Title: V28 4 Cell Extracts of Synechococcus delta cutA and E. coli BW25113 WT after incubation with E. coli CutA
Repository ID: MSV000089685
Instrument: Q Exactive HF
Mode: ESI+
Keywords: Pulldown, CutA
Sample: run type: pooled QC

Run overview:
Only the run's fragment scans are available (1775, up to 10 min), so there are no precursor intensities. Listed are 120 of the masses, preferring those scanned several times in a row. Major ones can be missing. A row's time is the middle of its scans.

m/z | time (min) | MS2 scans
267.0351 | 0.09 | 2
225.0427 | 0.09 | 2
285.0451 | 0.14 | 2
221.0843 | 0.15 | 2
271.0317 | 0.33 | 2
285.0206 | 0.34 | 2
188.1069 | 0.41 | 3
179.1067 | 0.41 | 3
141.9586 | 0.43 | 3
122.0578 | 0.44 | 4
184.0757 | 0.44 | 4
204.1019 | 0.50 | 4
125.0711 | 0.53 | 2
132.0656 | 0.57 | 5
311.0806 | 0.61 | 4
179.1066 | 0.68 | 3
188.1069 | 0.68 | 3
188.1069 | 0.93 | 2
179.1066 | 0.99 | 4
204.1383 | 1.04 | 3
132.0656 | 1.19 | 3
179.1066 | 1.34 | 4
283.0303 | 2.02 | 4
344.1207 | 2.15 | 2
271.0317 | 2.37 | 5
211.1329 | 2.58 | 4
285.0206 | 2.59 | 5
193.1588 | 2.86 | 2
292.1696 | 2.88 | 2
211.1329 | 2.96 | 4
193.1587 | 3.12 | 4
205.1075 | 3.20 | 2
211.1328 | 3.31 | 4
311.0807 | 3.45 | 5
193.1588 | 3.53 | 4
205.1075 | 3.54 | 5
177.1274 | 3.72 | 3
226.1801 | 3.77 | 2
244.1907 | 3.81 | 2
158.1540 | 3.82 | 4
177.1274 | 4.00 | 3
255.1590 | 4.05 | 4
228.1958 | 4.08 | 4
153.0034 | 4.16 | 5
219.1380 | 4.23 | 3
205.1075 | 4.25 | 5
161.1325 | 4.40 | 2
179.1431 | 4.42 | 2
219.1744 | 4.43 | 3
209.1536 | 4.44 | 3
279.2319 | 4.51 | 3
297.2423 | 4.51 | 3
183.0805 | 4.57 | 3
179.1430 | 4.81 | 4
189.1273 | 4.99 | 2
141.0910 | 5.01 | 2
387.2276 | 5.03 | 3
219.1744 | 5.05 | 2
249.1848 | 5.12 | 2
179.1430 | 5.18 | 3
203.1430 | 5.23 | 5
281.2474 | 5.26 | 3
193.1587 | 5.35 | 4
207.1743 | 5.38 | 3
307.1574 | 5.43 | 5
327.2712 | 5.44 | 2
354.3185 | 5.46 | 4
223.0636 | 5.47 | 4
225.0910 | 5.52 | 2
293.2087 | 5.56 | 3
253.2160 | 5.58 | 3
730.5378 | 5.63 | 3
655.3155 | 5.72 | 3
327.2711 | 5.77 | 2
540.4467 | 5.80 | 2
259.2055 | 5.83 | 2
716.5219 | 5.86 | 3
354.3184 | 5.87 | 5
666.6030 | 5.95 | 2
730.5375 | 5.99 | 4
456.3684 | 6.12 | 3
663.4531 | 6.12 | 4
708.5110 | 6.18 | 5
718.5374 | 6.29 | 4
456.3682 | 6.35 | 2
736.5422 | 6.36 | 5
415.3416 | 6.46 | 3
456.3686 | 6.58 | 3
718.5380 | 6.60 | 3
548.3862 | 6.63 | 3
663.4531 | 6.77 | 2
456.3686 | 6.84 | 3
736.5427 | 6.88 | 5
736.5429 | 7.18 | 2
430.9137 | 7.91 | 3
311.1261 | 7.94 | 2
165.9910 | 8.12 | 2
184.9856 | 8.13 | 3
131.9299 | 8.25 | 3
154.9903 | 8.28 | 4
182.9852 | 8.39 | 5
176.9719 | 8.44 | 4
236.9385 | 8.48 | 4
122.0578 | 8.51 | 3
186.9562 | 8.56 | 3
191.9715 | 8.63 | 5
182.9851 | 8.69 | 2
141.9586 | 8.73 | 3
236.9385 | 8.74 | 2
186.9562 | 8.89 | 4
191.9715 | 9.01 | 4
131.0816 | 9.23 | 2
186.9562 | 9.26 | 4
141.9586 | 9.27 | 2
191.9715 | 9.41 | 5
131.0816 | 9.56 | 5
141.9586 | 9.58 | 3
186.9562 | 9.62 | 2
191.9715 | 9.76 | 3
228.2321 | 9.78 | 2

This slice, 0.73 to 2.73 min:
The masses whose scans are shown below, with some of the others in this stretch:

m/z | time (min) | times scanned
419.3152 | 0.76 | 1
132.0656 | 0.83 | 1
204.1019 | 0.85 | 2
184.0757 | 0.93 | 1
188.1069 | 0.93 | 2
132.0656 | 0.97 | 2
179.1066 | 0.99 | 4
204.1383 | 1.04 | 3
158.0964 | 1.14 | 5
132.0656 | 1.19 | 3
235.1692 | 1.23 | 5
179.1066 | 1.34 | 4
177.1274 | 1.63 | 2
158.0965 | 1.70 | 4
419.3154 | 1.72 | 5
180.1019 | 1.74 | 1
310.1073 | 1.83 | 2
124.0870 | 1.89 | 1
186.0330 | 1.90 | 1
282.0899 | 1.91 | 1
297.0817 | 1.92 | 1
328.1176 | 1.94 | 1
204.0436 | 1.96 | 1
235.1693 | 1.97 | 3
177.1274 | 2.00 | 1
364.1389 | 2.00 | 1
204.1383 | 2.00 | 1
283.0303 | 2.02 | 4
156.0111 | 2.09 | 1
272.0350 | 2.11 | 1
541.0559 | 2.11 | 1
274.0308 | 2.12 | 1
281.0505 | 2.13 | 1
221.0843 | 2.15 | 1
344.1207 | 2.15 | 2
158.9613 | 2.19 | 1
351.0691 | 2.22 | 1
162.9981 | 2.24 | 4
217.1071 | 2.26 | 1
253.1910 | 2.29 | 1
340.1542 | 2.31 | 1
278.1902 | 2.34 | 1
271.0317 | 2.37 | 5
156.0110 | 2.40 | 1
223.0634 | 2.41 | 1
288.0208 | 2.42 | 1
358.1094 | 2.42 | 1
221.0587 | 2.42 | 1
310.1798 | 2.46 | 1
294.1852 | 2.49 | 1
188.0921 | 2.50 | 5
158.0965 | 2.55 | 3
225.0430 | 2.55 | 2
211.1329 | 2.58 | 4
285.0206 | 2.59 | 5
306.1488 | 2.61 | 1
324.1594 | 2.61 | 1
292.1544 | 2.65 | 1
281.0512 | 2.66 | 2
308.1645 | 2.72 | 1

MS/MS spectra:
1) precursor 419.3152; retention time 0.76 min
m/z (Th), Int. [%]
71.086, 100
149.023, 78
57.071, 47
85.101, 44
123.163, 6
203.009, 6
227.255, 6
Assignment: Ion C26H43O4+, likely [M+H]+ of C26H42O4; structure open. Confidence 0.97. Class: Benzene and substituted derivatives.
Peak assignments:
57.071 = C4H9+
71.086 = C5H11+
85.101 = C6H13+
149.023 = C8H5O3+

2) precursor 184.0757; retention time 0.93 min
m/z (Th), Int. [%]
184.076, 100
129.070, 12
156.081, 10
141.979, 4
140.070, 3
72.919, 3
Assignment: Composition C12H10NO+; not identified further. Confidence 0.98.
Possible structures for C12H11NO2 [M+H-H2O]+ (probability):
1-prop-2-enylindole-3-carboxylic acid, C=CCn1cc(C(=O)O)c2ccccc21 (28%)
something else (72%)
Peak assignments:
129.070 = C10H9+ (loss of C2HNO)
156.081 = C11H10N+ (loss of CO)
184.076 = precursor

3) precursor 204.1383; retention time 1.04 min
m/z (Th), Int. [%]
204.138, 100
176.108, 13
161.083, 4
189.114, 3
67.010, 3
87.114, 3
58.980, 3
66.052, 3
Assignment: Ion C13H18NO+, likely [M+H]+ of C13H17NO; structure open. This scan alone may not settle the call. Confidence 0.84.
Peak assignments:
161.083 = C10H11NO+•
176.108 = C11H14NO+ (loss of C2H4)
189.114 = C12H15NO+•
204.138 = precursor

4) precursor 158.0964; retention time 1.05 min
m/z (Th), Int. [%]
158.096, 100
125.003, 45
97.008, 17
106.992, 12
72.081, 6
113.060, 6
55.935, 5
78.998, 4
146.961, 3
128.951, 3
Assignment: No formula scored well. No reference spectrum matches.

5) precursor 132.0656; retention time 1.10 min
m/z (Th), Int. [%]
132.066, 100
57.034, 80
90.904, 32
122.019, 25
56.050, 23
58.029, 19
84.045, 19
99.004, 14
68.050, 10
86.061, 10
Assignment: Composition C5H10NO3+; not identified further. Confidence 0.99.
Possible structures for C5H9NO3 [M+H]+ (probability):
[2-(hydroxymethyl)-4,5-dihydro-1,3-oxazol-4-yl]methanol, OCC1=NC(CO)CO1 (16%)
2-(hydroxymethyl)-3,4-dihydro-2H-pyrrole-3,4-diol, OCC1N=CC(O)C1O (12%)
5-(hydroxymethyl)-4,6-dihydro-1,3-oxazin-5-ol, OCC1(O)CN=COC1 (3%)
something else (69%)
Peak assignments:
56.050 = C3H6N+ (loss of C2H4O3)
57.034 = C3H5O+ (loss of C2H5NO2)
58.029 = C2H4NO+ (loss of C3H6O2)
68.050 = C4H6N+ (loss of CH2O2 + H2O)
84.045 = C4H6NO+ (loss of CH4O2)
86.061 = C4H8NO+ (loss of CH2O2)
132.066 = precursor

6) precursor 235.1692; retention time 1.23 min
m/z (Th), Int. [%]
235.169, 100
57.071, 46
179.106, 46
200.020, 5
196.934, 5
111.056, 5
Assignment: [M+H]+ of C15H22O2; a weak lead is 3,5-Ditert-butyl-4-hydroxybenzaldehyde, CC(C)(C)c1cc(C=O)cc(C(C)(C)C)c1O or something close to it. Confidence 0.52.
Possible structures for C15H22O2 [M+H]+ (probability):
3,5-Ditert-butyl-4-hydroxybenzaldehyde, CC(C)(C)c1cc(C=O)cc(C(C)(C)C)c1O (41%)
3,5-Di-tert-butylsalicylaldehyde, CC(C)(C)c1cc(C=O)c(O)c(C(C)(C)C)c1 (9%)
something else (50%)
Peak assignments:
57.071 = C4H9+ (loss of C11H14O2)
179.106 = C11H15O2+ (loss of C4H8)
235.169 = precursor

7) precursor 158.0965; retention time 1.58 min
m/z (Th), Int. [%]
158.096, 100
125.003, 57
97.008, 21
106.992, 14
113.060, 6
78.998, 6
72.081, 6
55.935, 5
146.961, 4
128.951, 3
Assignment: No formula scored well. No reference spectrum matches.

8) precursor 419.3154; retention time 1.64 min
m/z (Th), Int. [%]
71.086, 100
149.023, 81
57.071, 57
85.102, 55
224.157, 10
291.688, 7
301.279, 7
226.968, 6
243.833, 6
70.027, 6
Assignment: Ion C26H43O4+, likely [M+H]+ of C26H42O4; structure open. Confidence 0.96. Class: Benzene and substituted derivatives.
Peak assignments:
57.071 = C4H9+
71.086 = C5H11+
85.102 = C6H13+
149.023 = C8H5O3+

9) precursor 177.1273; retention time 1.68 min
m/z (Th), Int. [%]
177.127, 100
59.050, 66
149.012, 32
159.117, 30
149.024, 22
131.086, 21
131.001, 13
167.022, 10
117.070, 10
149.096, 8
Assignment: Best ion formula, uncertain: C12H17O+. The call may need more than this one scan. Confidence 0.84.
Peak assignments:
59.050 = C3H7O+ (loss of C9H10)
117.070 = C9H9+ (loss of C3H8O)
131.086 = C10H11+ (loss of C2H6O)
149.096 = C10H13O+ (loss of C2H4)
159.117 = C12H15+ (loss of H2O)
177.127 = precursor

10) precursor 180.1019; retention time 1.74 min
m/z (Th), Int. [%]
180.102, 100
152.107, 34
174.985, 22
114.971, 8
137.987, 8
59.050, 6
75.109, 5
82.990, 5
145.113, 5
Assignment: Best ion formula, uncertain: C10H14NO2+. The call may need more than this one scan.

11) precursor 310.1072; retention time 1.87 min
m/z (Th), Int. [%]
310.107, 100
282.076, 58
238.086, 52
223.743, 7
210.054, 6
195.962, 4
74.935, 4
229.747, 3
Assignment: Composition C18H16NO4+; not identified further. Confidence 0.98.
Possible structures for C18H15NO4 [M+H]+ (probability):
ethyl 4-(1,3-dioxo-4H-isoquinolin-2-yl)benzoate, CCOC(=O)c1ccc(N2C(=O)Cc3ccccc3C2=O)cc1 (8%)
ethyl 2-(4-hydroxyphenyl)-4-oxoquinoline-1-carboxylate, CCOC(=O)n1c(-c2ccc(O)cc2)cc(=O)c2ccccc21 (3%)
ethyl N-(2-oxo-3-phenylchromen-7-yl)carbamate, CCOC(=O)Nc1ccc2cc(-c3ccccc3)c(=O)oc2c1 (3%)
something else (86%)
Peak assignments:
238.086 = C15H12NO2+ (loss of C3H4O2)
282.076 = C16H12NO4+ (loss of C2H4)
310.107 = precursor

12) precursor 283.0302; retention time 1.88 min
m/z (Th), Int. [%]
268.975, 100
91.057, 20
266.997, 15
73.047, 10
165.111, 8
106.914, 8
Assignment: Likely inorganic or metal-containing ion. Confidence 0.80.

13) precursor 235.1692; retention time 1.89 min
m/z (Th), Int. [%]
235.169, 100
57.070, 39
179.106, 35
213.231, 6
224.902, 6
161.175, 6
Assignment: [M+H]+ of C15H22O2; a weak lead is 3,5-Ditert-butyl-4-hydroxybenzaldehyde, CC(C)(C)c1cc(C=O)cc(C(C)(C)C)c1O or something close to it. Confidence 0.52.
Possible structures for C15H22O2 [M+H]+ (probability):
3,5-Ditert-butyl-4-hydroxybenzaldehyde, CC(C)(C)c1cc(C=O)cc(C(C)(C)C)c1O (41%)
3,5-Di-tert-butylsalicylaldehyde, CC(C)(C)c1cc(C=O)c(O)c(C(C)(C)C)c1 (8%)
something else (51%)
Peak assignments:
57.070 = C4H9+ (loss of C11H14O2)
179.106 = C11H15O2+ (loss of C4H8)
235.169 = precursor

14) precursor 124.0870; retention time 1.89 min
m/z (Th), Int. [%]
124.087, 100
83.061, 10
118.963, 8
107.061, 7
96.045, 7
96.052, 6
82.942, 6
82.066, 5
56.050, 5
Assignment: Composition C6H10N3+; not identified further.

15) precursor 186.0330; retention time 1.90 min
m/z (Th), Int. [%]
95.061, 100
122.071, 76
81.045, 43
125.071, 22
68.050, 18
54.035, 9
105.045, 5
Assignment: Composition C6H8N3O2S+; not identified further. Confidence 1.00.
Peak assignments:
54.035 = C3H4N+ (loss of C3H4N2O2S)
68.050 = C4H6N+ (loss of C2H2N2O2S)
81.045 = C4H5N2+ (loss of C2H3NO2S)
95.061 = C5H7N2+ (loss of CHNO2S)
105.045 = C6H5N2+ (loss of H3NO2S)
122.071 = C6H8N3+ (loss of O2S)

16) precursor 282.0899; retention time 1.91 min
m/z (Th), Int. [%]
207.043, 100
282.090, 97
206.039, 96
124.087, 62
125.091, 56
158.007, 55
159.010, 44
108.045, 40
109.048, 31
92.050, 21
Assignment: Fragments with one fitting formula: 124.087 C6H10N3+, 108.045 C6H6NO+, 92.050 C6H6N+. No formula scored well. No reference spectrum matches.

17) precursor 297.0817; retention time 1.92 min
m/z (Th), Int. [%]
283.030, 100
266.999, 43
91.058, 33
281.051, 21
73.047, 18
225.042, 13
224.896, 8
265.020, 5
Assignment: Probably not a sample metabolite as such: iron adduct ion, FeC10H25O4S+. Confidence 0.68.

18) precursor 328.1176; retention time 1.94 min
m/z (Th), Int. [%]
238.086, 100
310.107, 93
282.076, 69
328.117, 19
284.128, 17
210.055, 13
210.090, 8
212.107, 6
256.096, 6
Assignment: Ion C18H18NO5+, likely [M+H]+ of C18H17NO5; structure open. Confidence 0.98.
Peak assignments:
210.055 = C13H8NO2+ (loss of C5H10O3)
212.107 = C14H14NO+ (loss of C4H4O4)
238.086 = C15H12NO2+ (loss of C3H6O3)
282.076 = C16H12NO4+ (loss of C2H6O)
284.128 = C17H18NO3+ (loss of CO2)
328.117 = precursor

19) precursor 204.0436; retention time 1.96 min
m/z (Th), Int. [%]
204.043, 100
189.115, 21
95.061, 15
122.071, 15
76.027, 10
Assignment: Composition C6H10N3O3S+; not identified further. Another ion of the same compound would help confirm this. Confidence 0.96.
Peak assignments:
95.061 = C5H7N2+ (loss of CH3NO3S)
122.071 = C6H8N3+ (loss of H2O3S)
204.043 = precursor

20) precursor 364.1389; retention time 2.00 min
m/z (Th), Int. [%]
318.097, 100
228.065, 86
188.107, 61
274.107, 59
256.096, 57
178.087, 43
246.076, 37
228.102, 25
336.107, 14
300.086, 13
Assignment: Ion C18H22NO7+, likely [M+H]+ of C18H21NO7; structure open. Confidence 0.93.
Peak assignments:
178.087 = C10H12NO2+ (loss of C8H10O5)
188.107 = C12H14NO+ (loss of C6H8O6)
228.065 = C13H10NO3+ (loss of C5H12O4)
228.102 = C14H14NO2+ (loss of C4H8O5)
256.096 = C15H14NO3+ (loss of C3H8O4)
274.107 = C15H16NO4+ (loss of C3H6O3)
318.097 = C16H16NO6+ (loss of C2H6O)

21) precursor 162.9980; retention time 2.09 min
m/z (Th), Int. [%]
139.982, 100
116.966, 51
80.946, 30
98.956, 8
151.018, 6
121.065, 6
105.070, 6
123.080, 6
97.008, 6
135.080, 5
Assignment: Likely inorganic or metal-containing ion. Confidence 0.80.

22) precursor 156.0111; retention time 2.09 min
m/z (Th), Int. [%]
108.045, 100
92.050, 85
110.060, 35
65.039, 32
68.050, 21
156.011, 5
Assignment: [M+H-H2O]+ of C6H7NO3S: Sulfanilic acid, Nc1ccc(S(=O)(=O)O)cc1. Confidence 0.99. Class: Benzene and substituted derivatives.
Possible structures for C6H7NO3S [M+H-H2O]+ (probability):
Sulfanilic acid, Nc1ccc(S(=O)(=O)O)cc1 (99%)
something else (1%)
Peak assignments:
65.039 = C5H5+ (loss of CHNO2S)
68.050 = C4H6N+ (loss of C2O2S)
92.050 = C6H6N+ from *c1ccc(N)cc1
108.045 = C6H6NO+ (loss of OS)
156.011 = precursor

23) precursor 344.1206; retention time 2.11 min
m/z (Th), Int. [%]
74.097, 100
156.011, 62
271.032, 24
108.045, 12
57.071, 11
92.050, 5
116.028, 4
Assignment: Fragments with one fitting formula: 108.045 C6H6NO+, 74.097 C4H12N+. No formula scored well. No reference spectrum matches.

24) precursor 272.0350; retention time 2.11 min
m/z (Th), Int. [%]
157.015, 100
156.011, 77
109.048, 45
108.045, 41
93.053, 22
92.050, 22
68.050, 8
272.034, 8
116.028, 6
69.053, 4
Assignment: Best ion formula, uncertain: C12H11NNaO3S+. Confidence 0.69.
Possible structures for C12H11NO3S [M+Na]+ (probability):
phenyl 4-aminobenzenesulfonate, Nc1ccc(S(=O)(=O)Oc2ccccc2)cc1 (42%)
something else (58%)
Peak assignments:
68.050 = C4H6N+
92.050 = C6H6N+ (loss of C6H5NaO3S)
108.045 = C6H6NO+ (loss of C6H5NaO2S)
156.011 = C6H6NO2S+ (loss of C6H5NaO)
157.015 = C7H4NNaO2+•
272.034 = precursor

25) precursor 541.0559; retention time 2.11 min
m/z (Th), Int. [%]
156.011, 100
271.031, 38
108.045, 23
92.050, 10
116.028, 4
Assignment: Fragments with one fitting formula: 108.045 C6H6NO+, 92.050 C6H6N+. No formula scored well. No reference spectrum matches.

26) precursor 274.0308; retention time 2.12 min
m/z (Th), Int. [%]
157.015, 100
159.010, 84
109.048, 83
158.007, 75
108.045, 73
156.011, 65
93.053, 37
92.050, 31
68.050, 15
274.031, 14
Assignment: Fragments with one fitting formula: 108.045 C6H6NO+, 92.050 C6H6N+, 68.050 C4H6N+. No formula scored well. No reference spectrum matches.

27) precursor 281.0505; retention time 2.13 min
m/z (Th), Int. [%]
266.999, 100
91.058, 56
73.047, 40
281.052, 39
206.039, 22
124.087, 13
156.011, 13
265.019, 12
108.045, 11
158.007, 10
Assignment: Likely siloxane background ion. Confidence 0.95.

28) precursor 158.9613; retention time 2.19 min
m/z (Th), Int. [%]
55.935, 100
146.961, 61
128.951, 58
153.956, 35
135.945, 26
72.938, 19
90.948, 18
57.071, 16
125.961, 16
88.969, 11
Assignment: Likely salt cluster ion. Confidence 0.80.

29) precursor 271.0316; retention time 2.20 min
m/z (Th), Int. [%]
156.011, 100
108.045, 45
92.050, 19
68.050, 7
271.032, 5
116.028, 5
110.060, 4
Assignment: [M+H]+ of sulfamethizole (C9H10N4O2S2); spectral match. Cc1nnc(NS(=O)(=O)c2ccc(N)cc2)s1.
Peak assignments:
68.050 = C4H6N+
92.050 = C6H6N+ from *c1ccc(N)cc1
108.045 = C6H6NO+ (loss of C3H5N3OS2)
110.060 = C6H8NO+ (loss of C3H3N3OS2)
116.028 = C3H6N3S+ (loss of C6H5NO2S)
156.011 = C6H6NO2S+ from *S(=O)(=O)c1ccc(N)cc1
271.032 = precursor

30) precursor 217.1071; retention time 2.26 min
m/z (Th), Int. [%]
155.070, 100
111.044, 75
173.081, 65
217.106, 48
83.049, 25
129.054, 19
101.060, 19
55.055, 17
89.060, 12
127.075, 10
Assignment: Tentatively Lactone G (AA-DEG), O=C1CCCCC(=O)OCCOCCO1 (C10H16O5, [M+H]+). Confidence 0.61.
Possible structures for C10H16O5 [M+H]+ (probability):
Lactone G (AA-DEG), O=C1CCCCC(=O)OCCOCCO1 (61%)
something else (39%)
Peak assignments:
55.055 = C4H7+ (loss of C6H10O5)
83.049 = C5H7O+ (loss of C5H10O4)
89.060 = C4H9O2+ (loss of C6H8O3)
101.060 = C5H9O2+ (loss of C5H8O3)
111.044 = C6H7O2+ (loss of C4H10O3)
127.075 = C7H11O2+ (loss of C3H6O3)
129.054 = C6H9O3+ (loss of C4H8O2)
155.070 = C8H11O3+ (loss of C2H6O2)
173.081 = C8H13O4+ (loss of C2H4O)
217.106 = precursor

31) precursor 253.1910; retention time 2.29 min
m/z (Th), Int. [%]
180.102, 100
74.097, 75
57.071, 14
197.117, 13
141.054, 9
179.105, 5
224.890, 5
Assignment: Best ion formula, uncertain: C14H25N2O2+. Confidence 0.66.
Peak assignments:
57.071 = C4H9+ (loss of C10H16N2O2)
74.097 = C4H12N+ (loss of C10H13NO2)
180.102 = C10H14NO2+ (loss of C4H11N)

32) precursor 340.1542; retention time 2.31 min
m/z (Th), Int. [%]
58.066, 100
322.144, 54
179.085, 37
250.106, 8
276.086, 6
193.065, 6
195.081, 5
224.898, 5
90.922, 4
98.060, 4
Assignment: Composition C20H22NO4+; not identified further. Confidence 0.97.
Peak assignments:
58.066 = C3H8N+
98.060 = C5H8NO+
179.085 = C14H11+ (loss of C6H11NO4)
193.065 = C14H9O+ (loss of C6H13NO3)
195.081 = C14H11O+ (loss of C6H11NO3)
322.144 = C20H20NO3+ (loss of H2O)

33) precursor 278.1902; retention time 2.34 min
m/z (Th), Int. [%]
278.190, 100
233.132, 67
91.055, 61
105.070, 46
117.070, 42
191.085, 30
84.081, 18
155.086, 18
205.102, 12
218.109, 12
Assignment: Composition C20H24N+; not identified further. Confidence 1.00. Class: Dibenzocycloheptenes.
Peak assignments:
84.081 = C5H10N+ (loss of C15H14)
91.055 = C7H7+ (loss of C13H17N)
105.070 = C8H9+ (loss of C12H15N)
117.070 = C9H9+ (loss of C11H15N)
155.086 = C12H11+ (loss of C8H13N)
191.085 = C15H11+ (loss of C5H13N)
205.102 = C16H13+ (loss of C4H11N)
218.109 = C17H14+•
278.190 = precursor

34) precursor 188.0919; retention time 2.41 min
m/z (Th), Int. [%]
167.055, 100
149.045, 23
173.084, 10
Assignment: Likely siloxane background ion. Confidence 0.95.

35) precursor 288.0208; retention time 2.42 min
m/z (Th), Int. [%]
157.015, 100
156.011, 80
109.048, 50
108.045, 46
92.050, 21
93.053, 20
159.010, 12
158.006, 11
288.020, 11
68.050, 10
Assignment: Composition C10H11ClN3O3S+; not identified further. Confidence 0.94.
Peak assignments:
68.050 = C4H6N+
92.050 = C6H6N+ (loss of C4H5ClN2O3S)
108.045 = C6H6NO+ (loss of C4H5ClN2O2S)
156.011 = C6H6NO2S+ (loss of C4H5ClN2O)
159.010 = C4H5N3O2S+•
288.020 = precursor

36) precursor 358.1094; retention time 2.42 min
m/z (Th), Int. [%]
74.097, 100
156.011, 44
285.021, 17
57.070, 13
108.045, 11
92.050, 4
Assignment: Fragments with one fitting formula: 108.045 C6H6NO+, 74.097 C4H12N+, 57.070 C4H9+. No formula scored well. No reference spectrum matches.

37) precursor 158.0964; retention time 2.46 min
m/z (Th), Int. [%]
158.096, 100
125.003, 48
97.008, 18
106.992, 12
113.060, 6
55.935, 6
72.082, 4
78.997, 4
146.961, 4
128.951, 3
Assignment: No formula scored well. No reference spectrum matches.

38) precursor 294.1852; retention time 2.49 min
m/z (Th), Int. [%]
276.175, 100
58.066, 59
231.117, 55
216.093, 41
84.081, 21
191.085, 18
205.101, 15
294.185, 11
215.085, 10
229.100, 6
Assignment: Likely E-10-Hydroxyamitriptyline, CN(C)CCC=C1c2ccccc2CC(O)c2ccccc21 (C20H23NO, [M+H]+). Confidence 0.72. Class: Dibenzocycloheptenes.
Possible structures for C20H23NO [M+H]+ (probability):
E-10-Hydroxyamitriptyline, CN(C)CCC=C1c2ccccc2CC(O)c2ccccc21 (72%)
CN(C)CCCC1(O)c2ccccc2C=Cc2ccccc21 (5%)
something else (23%)
Peak assignments:
58.066 = C3H8N+ dimethyliminium
84.081 = C5H10N+
191.085 = C15H11+ (loss of C5H13NO)
205.101 = C16H13+ (loss of C4H11NO)
216.093 = C17H12+•
231.117 = C18H15+
276.175 = C20H22N+ (loss of H2O)
294.185 = precursor

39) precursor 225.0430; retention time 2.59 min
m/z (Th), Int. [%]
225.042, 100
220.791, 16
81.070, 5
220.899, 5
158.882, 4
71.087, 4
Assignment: Likely inorganic or metal-containing ion. Confidence 0.65.

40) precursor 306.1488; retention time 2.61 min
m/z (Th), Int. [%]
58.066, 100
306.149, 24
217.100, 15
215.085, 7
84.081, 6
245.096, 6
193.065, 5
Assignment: Best ion formula, uncertain: C20H20NO2+. Confidence 0.57.
Peak assignments:
58.066 = C3H8N+
84.081 = C5H10N+
193.065 = C14H9O+ (loss of C6H11NO)
245.096 = C18H13O+ (loss of C2H7NO)
306.149 = precursor

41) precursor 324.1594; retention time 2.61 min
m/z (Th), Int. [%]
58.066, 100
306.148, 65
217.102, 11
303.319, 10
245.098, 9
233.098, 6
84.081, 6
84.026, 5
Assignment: Ion C20H22NO3+, likely [M+H]+ of C20H21NO3; structure open. Confidence 0.85.
Peak assignments:
58.066 = C3H8N+
84.081 = C5H10N+
217.102 = C17H13+ (loss of C3H9NO3)
245.098 = C18H13O+

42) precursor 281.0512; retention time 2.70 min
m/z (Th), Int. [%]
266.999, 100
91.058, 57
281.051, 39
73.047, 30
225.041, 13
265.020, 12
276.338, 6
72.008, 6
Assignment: Likely siloxane background ion. Confidence 0.95.

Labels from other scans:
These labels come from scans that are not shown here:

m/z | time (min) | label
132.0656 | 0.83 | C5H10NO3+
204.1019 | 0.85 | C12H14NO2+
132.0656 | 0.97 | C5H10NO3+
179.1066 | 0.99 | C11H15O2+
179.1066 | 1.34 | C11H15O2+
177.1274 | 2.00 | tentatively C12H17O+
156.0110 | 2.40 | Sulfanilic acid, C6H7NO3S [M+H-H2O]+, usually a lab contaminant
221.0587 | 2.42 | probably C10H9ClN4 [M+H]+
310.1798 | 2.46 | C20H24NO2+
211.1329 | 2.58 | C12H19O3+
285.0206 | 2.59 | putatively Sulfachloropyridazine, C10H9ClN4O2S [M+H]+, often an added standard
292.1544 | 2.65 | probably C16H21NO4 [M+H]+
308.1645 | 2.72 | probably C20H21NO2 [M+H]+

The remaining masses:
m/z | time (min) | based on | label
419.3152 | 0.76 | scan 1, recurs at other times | probably C26H42O4 [M+H]+ (perhaps background, or a peak's tail)
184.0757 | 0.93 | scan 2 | C12H10NO+
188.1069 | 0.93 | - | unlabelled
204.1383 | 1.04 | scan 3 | probably C13H17NO [M+H]+
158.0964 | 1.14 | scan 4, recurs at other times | unlabelled (perhaps background, or a peak's tail)
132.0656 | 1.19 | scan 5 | C5H10NO3+
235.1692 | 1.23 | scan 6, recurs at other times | tentatively 3,5-Ditert-butyl-4-hydroxybenzaldehyde or an isomer, C15H22O2 [M+H]+, usually a lab contaminant (perhaps background, or a peak's tail)
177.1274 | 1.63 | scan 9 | tentatively C12H17O+
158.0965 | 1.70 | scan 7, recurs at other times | unlabelled (perhaps background, or a peak's tail)
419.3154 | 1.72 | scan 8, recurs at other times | probably C26H42O4 [M+H]+ (perhaps background, or a peak's tail)
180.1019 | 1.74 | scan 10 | tentatively C10H14NO2+
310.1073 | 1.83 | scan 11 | C18H16NO4+
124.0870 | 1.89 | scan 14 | probably C6H10N3+
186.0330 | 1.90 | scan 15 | C6H8N3O2S+
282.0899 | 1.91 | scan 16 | unlabelled
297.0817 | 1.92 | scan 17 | probably an iron adduct ion
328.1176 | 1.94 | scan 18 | probably C18H17NO5 [M+H]+
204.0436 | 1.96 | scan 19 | probably C6H10N3O3S+
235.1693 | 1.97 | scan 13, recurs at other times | tentatively 3,5-Ditert-butyl-4-hydroxybenzaldehyde or an isomer, C15H22O2 [M+H]+, usually a lab contaminant (perhaps background, or a peak's tail)
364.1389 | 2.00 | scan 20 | probably C18H21NO7 [M+H]+
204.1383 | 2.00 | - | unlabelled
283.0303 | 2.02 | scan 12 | probably an inorganic or metal-containing ion
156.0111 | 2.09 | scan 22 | Sulfanilic acid, C6H7NO3S [M+H-H2O]+, usually a lab contaminant
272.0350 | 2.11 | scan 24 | tentatively C12H11NNaO3S+
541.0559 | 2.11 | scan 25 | unlabelled
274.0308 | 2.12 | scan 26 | unlabelled
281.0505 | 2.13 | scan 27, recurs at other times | probably a siloxane background ion (perhaps background, or a peak's tail)
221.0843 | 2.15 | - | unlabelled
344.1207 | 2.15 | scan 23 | unlabelled
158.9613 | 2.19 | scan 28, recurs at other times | probably a salt cluster ion (perhaps background, or a peak's tail)
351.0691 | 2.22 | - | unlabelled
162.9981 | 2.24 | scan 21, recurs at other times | probably an inorganic or metal-containing ion (perhaps background, or a peak's tail)
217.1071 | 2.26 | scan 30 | tentatively Lactone G (AA-DEG), C10H16O5 [M+H]+, usually a lab contaminant
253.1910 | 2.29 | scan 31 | tentatively C14H25N2O2+
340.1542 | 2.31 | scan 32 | C20H22NO4+
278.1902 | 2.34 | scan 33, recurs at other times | C20H24N+ (perhaps background, or a peak's tail)
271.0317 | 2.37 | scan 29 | putatively sulfamethizole, C9H10N4O2S2 [M+H]+, often an added standard
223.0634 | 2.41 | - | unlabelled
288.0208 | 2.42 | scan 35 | C10H11ClN3O3S+
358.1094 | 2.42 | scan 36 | unlabelled
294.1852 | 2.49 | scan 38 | likely E-10-Hydroxyamitriptyline, C20H23NO [M+H]+
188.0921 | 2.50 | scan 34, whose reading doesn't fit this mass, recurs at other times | unlabelled (perhaps background, or a peak's tail)
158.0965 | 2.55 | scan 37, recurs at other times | unlabelled (perhaps background, or a peak's tail)
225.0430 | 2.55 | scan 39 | probably an inorganic or metal-containing ion
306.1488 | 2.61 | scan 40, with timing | probably [M+H-H2O]+ of the molecule that gives 324.1594 (C20H21NO3)
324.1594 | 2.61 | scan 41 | probably C20H21NO3 [M+H]+
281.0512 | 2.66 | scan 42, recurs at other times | probably a siloxane background ion (perhaps background, or a peak's tail)

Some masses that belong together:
- At 2.61 min, 2 masses probably come from one molecule, C20H21NO3: 324.1594 [M+H]+ and 306.1488 [M+H-H2O]+.